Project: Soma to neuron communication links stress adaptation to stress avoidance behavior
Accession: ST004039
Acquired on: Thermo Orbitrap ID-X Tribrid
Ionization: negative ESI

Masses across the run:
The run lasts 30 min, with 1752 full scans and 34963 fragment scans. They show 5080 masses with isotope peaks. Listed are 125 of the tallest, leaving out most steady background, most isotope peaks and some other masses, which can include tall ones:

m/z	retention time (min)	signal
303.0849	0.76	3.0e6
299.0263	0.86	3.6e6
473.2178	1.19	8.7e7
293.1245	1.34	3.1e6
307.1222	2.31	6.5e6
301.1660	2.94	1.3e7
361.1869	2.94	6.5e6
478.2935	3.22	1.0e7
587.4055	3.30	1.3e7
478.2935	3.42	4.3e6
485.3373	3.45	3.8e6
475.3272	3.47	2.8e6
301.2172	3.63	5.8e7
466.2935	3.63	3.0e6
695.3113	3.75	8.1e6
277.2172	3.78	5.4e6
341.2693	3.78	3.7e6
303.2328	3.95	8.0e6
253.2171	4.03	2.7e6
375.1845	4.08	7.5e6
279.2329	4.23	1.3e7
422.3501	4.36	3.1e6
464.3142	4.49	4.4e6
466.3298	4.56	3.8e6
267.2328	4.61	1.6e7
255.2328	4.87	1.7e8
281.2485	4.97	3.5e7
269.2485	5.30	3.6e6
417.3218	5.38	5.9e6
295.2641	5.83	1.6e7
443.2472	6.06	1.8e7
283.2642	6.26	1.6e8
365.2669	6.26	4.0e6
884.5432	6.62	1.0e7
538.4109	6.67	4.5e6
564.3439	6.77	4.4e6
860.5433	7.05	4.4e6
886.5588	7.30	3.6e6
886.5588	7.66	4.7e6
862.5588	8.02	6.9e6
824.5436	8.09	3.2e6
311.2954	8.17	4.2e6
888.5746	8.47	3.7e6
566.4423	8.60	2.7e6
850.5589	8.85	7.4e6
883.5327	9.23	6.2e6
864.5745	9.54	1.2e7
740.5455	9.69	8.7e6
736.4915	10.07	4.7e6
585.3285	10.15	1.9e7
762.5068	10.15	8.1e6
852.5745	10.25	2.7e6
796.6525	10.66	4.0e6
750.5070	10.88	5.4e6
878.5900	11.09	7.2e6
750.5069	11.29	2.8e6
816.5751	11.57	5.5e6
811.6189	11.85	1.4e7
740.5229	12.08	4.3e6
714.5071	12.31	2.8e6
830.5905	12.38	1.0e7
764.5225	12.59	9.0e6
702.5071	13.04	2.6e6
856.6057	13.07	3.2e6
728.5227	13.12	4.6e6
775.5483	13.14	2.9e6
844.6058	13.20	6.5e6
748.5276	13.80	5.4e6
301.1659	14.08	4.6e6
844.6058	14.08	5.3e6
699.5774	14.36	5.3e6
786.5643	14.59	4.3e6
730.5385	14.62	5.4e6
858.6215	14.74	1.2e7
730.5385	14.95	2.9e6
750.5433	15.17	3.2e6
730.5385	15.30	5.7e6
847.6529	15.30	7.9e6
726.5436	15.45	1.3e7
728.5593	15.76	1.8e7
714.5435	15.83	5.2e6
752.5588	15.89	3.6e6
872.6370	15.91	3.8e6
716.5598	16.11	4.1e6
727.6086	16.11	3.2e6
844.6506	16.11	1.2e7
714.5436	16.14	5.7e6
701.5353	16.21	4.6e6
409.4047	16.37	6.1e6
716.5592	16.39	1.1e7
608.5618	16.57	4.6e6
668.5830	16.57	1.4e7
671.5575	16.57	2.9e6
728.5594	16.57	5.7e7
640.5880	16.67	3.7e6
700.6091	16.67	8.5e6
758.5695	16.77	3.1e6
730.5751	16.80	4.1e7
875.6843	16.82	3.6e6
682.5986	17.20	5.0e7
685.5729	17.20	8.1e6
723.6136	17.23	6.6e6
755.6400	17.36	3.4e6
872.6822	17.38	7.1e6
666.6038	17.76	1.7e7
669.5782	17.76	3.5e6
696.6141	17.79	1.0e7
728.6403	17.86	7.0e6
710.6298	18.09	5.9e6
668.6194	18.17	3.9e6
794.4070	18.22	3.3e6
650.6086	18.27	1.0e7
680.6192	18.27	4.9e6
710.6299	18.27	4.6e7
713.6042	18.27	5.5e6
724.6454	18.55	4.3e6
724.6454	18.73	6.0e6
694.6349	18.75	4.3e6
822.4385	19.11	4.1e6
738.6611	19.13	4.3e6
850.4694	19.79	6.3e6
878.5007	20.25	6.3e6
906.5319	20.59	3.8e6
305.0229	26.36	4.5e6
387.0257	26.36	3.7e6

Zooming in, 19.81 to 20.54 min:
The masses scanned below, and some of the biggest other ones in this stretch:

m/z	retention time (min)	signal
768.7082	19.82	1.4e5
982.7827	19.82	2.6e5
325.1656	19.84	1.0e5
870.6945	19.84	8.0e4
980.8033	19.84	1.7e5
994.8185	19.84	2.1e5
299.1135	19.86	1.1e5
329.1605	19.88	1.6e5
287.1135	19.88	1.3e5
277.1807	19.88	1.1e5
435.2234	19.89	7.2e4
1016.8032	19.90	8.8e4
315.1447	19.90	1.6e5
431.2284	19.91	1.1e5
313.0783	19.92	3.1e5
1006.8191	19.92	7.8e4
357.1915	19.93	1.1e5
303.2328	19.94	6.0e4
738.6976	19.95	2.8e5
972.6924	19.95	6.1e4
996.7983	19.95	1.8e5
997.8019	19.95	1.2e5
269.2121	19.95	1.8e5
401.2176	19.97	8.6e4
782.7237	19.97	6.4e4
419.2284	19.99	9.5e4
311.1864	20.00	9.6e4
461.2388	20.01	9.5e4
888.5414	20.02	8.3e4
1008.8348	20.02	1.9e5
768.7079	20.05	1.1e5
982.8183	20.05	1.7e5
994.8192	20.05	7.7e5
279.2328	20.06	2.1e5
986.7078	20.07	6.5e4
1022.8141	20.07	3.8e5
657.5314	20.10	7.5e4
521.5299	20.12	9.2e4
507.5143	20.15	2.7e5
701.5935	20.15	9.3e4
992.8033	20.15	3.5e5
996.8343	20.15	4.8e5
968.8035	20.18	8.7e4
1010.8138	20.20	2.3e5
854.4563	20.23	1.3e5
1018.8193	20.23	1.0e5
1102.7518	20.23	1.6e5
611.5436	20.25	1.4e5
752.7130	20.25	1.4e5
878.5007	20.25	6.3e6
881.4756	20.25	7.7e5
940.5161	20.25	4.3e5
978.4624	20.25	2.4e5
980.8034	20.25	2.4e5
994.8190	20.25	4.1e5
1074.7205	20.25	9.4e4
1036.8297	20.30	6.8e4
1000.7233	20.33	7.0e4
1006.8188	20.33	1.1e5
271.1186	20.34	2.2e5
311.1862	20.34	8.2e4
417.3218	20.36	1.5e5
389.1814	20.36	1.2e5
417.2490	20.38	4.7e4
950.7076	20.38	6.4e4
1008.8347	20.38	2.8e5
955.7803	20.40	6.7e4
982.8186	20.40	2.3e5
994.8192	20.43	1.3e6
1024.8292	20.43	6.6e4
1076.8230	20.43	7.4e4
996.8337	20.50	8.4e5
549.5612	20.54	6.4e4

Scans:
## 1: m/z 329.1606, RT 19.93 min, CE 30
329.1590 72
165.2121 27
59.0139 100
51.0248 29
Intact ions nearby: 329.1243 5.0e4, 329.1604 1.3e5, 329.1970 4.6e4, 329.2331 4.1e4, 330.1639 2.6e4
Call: Tentative composition C16H25O7-. This scan alone may not settle the call. The spectrum may be mixed.

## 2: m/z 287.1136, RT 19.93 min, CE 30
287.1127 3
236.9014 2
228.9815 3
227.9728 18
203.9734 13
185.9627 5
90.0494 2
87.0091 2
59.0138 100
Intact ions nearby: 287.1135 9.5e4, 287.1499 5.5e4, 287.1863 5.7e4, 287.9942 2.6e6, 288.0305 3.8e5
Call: Tentative composition C13H19O7-. The spectrum may be mixed.

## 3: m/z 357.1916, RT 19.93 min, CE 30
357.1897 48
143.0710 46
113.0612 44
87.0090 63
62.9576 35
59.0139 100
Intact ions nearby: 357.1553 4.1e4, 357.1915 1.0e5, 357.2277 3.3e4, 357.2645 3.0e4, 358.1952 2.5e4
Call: Assigned ions: 87.0090 C3H3O3-, 59.0139 C2H3O2-. Tentative composition C18H29O7-. The spectrum may be mixed.

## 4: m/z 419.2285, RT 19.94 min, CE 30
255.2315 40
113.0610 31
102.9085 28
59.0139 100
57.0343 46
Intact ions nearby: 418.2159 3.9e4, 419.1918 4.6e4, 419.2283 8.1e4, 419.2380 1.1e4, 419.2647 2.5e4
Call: The ion is C20H35O9-. This scan alone may not settle the call. The spectrum may be mixed.

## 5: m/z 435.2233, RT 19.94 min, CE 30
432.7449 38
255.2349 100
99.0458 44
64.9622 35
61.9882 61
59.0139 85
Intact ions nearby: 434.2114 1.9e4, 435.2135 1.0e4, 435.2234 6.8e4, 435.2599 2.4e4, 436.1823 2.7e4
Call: Tentative composition C20H35O10-. This scan alone may not settle the call.

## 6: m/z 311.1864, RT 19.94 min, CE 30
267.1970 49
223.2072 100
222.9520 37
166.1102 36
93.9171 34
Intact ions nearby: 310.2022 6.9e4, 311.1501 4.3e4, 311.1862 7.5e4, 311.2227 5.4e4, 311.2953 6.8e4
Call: Fragments: 267.1970 C16H27O3-, 223.2072 C15H27O-. Tentative composition C17H27O5-. The spectrum may be mixed.

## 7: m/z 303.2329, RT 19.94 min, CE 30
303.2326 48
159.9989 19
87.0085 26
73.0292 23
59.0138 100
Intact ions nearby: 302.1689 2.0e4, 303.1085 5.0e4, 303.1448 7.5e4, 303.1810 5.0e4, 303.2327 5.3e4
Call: Tentative composition C20H31O2-. This scan alone may not settle the call. The spectrum may be mixed.

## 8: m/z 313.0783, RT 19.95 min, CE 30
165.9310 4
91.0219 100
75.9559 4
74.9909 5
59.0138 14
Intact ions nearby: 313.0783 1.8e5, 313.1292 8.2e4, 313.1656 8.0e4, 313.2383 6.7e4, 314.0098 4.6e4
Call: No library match. Tentative formulas, best first: C11H21O6S2- 0.75. If right, neutral C11H22O6S2, [M-H]-. Under C11H21O6S2-: assigned ions: 91.0219 C3H7OS-, 59.0138 C2H3O2-. The spectrum may be mixed.

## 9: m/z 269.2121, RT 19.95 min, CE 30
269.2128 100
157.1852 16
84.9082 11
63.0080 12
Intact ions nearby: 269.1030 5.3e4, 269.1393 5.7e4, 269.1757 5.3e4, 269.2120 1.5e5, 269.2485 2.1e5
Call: Tentative composition C16H29O3-. This scan alone may not settle the call. The spectrum may be mixed.

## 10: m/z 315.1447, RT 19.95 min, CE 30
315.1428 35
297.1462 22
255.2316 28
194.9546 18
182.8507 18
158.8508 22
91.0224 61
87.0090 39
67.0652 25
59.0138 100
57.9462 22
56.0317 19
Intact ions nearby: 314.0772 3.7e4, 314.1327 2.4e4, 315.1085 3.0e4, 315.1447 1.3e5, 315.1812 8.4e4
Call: The ion is C15H23O7-. This scan alone may not settle the call. Much of the strong signal is not assigned to this ion. The spectrum may be mixed.

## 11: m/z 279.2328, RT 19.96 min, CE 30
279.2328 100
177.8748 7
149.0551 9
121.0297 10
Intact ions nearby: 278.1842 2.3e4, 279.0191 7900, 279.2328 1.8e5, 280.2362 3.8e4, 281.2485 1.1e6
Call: Tentative composition C18H31O2-. This ion alone may not settle the call.

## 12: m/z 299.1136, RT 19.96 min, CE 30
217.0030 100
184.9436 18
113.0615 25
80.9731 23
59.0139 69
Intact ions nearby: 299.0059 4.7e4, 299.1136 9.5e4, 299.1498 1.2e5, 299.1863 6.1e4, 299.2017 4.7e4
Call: Tentative composition C14H19O7-. This scan alone may not settle the call. The spectrum may be mixed.

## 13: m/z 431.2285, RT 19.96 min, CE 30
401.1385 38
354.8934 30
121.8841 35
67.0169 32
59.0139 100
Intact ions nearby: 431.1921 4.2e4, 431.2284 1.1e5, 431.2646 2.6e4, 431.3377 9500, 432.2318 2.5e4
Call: The ion is C21H35O9-. This scan alone may not settle the call. Much of the strong signal is not assigned to this ion.

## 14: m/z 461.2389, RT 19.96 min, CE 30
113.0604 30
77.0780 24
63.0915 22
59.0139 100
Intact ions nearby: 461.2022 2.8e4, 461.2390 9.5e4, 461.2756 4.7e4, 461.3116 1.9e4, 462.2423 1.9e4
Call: Fragments: 113.0604 C6H9O2-, 59.0139 C2H3O2-. Tentative composition C22H37O10-.

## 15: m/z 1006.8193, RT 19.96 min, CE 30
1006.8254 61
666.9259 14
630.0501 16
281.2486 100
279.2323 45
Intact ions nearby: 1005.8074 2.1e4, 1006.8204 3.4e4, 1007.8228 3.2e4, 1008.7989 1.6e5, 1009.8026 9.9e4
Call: Tentative composition C60H113NO8P-. This scan alone may not settle the call.

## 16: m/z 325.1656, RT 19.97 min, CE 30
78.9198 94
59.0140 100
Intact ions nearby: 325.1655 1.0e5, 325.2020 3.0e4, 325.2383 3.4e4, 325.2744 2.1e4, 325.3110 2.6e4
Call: Tentative composition C17H25O6-. This ion alone may not settle the call. The spectrum may be mixed.

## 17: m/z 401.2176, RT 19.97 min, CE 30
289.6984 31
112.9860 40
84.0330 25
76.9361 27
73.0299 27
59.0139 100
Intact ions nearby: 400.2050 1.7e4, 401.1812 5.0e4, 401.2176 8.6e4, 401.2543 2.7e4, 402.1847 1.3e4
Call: Fragment formulas: 73.0299 C3H5O2-, 59.0139 C2H3O2-. Tentative composition C20H33O8-. The spectrum may be mixed.

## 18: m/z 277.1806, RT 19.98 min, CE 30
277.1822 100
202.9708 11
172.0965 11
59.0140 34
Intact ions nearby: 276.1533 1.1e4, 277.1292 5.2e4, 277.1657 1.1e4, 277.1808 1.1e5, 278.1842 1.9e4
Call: The ion is C17H25O3-.

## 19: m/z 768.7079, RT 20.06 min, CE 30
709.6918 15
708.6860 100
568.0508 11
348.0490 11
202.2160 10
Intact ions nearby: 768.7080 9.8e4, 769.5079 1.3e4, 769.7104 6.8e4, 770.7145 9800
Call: The ion is C47H94NO6-. Likely class: Sphingolipids.

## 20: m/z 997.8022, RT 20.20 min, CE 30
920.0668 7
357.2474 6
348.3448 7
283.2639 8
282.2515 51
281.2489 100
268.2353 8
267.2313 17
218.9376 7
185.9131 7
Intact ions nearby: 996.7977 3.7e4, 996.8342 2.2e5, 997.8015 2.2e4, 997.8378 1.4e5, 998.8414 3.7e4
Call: Likely formula C58H112NO9P ([M-H]-, ion C58H111NO9P-). Likely class: Glycerophospholipids. What was isolated is the M+1 isotope of that ion. The spectrum may be mixed.

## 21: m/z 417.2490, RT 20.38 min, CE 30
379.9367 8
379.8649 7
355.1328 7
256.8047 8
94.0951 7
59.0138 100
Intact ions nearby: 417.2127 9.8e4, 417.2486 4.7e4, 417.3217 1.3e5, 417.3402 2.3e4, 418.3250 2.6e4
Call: Tentative composition C21H37O8-. The spectrum may be mixed.

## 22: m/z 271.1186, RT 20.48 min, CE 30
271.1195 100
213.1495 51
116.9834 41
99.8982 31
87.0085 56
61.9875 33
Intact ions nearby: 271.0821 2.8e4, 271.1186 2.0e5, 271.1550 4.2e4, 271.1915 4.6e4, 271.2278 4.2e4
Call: The ion is C13H19O6-. This scan alone may not settle the call.

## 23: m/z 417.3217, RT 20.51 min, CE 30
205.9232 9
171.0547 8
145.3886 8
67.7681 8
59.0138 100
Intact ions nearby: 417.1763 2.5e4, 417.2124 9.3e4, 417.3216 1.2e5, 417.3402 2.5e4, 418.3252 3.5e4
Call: The ion is C23H45O6-. The spectrum may be mixed.

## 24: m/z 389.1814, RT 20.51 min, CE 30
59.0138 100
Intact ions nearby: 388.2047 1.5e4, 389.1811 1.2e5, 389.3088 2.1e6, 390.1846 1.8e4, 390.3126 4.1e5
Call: Tentative composition C18H29O9-. The spectrum may be mixed.

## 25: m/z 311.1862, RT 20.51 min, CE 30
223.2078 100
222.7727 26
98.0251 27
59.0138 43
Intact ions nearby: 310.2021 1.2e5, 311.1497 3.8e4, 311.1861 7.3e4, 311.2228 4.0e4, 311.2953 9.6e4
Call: The ion is C17H27O5-. This scan alone may not settle the call. The spectrum may be mixed.

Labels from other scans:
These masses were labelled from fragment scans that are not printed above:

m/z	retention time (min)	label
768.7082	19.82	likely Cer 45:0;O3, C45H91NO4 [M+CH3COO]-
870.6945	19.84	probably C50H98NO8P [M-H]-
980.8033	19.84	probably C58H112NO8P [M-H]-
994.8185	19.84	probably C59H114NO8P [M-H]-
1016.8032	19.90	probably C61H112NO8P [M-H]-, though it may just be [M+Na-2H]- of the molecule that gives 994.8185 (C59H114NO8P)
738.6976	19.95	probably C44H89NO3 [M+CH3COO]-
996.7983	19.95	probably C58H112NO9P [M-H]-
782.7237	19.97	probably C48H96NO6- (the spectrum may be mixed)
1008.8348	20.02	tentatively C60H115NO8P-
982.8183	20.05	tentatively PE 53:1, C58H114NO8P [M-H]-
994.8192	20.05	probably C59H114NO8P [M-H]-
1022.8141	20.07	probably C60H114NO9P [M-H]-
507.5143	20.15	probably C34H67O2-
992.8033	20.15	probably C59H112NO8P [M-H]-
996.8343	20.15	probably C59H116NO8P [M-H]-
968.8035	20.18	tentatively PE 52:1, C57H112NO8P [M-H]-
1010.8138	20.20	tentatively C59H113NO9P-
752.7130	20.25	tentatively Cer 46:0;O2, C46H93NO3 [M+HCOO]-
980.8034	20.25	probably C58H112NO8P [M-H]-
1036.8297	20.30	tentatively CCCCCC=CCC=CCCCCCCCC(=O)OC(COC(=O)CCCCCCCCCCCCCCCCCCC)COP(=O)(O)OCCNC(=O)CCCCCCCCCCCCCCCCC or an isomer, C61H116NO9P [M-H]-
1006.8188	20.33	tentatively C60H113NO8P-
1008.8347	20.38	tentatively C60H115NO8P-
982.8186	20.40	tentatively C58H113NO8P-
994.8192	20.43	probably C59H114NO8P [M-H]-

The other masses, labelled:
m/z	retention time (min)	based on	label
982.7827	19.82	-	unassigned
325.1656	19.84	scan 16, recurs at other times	tentatively C17H25O6- (the spectrum may be mixed) (perhaps background, or a peak's tail)
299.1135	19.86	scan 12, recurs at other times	tentatively C14H19O7- (the spectrum may be mixed) (perhaps background, or a peak's tail)
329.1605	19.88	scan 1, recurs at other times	tentatively C16H25O7- (the spectrum may be mixed) (perhaps background, or a peak's tail)
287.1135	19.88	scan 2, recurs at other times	tentatively C13H19O7- (the spectrum may be mixed) (perhaps background, or a peak's tail)
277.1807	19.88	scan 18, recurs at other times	C17H25O3- (perhaps background, or a peak's tail)
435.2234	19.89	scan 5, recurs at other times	tentatively C20H35O10- (perhaps background, or a peak's tail)
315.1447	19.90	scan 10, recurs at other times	probably C15H23O7- (the spectrum may be mixed) (perhaps background, or a peak's tail)
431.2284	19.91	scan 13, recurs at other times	probably C21H35O9- (the spectrum may be mixed) (perhaps background, or a peak's tail)
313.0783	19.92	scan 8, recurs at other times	unassigned (perhaps background, or a peak's tail)
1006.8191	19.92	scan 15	tentatively C60H113NO8P-
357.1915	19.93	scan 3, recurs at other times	tentatively C18H29O7- (the spectrum may be mixed) (perhaps background, or a peak's tail)
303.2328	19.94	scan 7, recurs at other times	tentatively C20H31O2- (the spectrum may be mixed) (perhaps background, or a peak's tail)
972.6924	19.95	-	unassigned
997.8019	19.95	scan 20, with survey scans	probably an isotope peak of 996.7983
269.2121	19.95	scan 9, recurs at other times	tentatively C16H29O3- (the spectrum may be mixed) (perhaps background, or a peak's tail)
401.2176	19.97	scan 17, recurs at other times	tentatively C20H33O8- (the spectrum may be mixed) (perhaps background, or a peak's tail)
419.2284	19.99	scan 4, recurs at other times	probably C20H35O9- (the spectrum may be mixed) (perhaps background, or a peak's tail)
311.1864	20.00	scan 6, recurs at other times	tentatively C17H27O5- (the spectrum may be mixed) (perhaps background, or a peak's tail)
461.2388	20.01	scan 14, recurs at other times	tentatively C22H37O10- (perhaps background, or a peak's tail)
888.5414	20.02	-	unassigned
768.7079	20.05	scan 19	C47H94NO6-
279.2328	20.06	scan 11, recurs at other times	tentatively C18H31O2- (perhaps background, or a peak's tail)
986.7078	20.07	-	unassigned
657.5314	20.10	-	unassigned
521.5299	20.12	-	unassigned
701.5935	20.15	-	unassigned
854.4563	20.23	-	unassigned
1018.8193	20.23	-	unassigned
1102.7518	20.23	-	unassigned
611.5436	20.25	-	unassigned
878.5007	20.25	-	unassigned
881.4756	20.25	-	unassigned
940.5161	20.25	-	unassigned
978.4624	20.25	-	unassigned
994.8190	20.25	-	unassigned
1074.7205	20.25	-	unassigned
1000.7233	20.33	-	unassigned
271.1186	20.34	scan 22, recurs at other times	probably C13H19O6- (perhaps background, or a peak's tail)
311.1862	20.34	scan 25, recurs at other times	probably C17H27O5- (the spectrum may be mixed) (perhaps background, or a peak's tail)
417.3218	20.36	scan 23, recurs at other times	C23H45O6- (the spectrum may be mixed) (perhaps background, or a peak's tail)
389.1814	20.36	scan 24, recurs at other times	tentatively C18H29O9- (the spectrum may be mixed) (perhaps background, or a peak's tail)
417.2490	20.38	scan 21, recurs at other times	tentatively C21H37O8- (the spectrum may be mixed) (perhaps background, or a peak's tail)
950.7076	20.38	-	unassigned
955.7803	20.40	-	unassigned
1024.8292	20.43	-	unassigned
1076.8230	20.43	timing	probably [M-H+CH3COONa]- of the molecule that gives 994.8192 (C59H114NO8P)
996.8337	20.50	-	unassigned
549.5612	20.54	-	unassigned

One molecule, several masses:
- At 20.43 min, 2 masses probably come from one molecule, C59H114NO8P: 994.8192 [M-H]- and 1076.8230 [M-H+CH3COONa]-.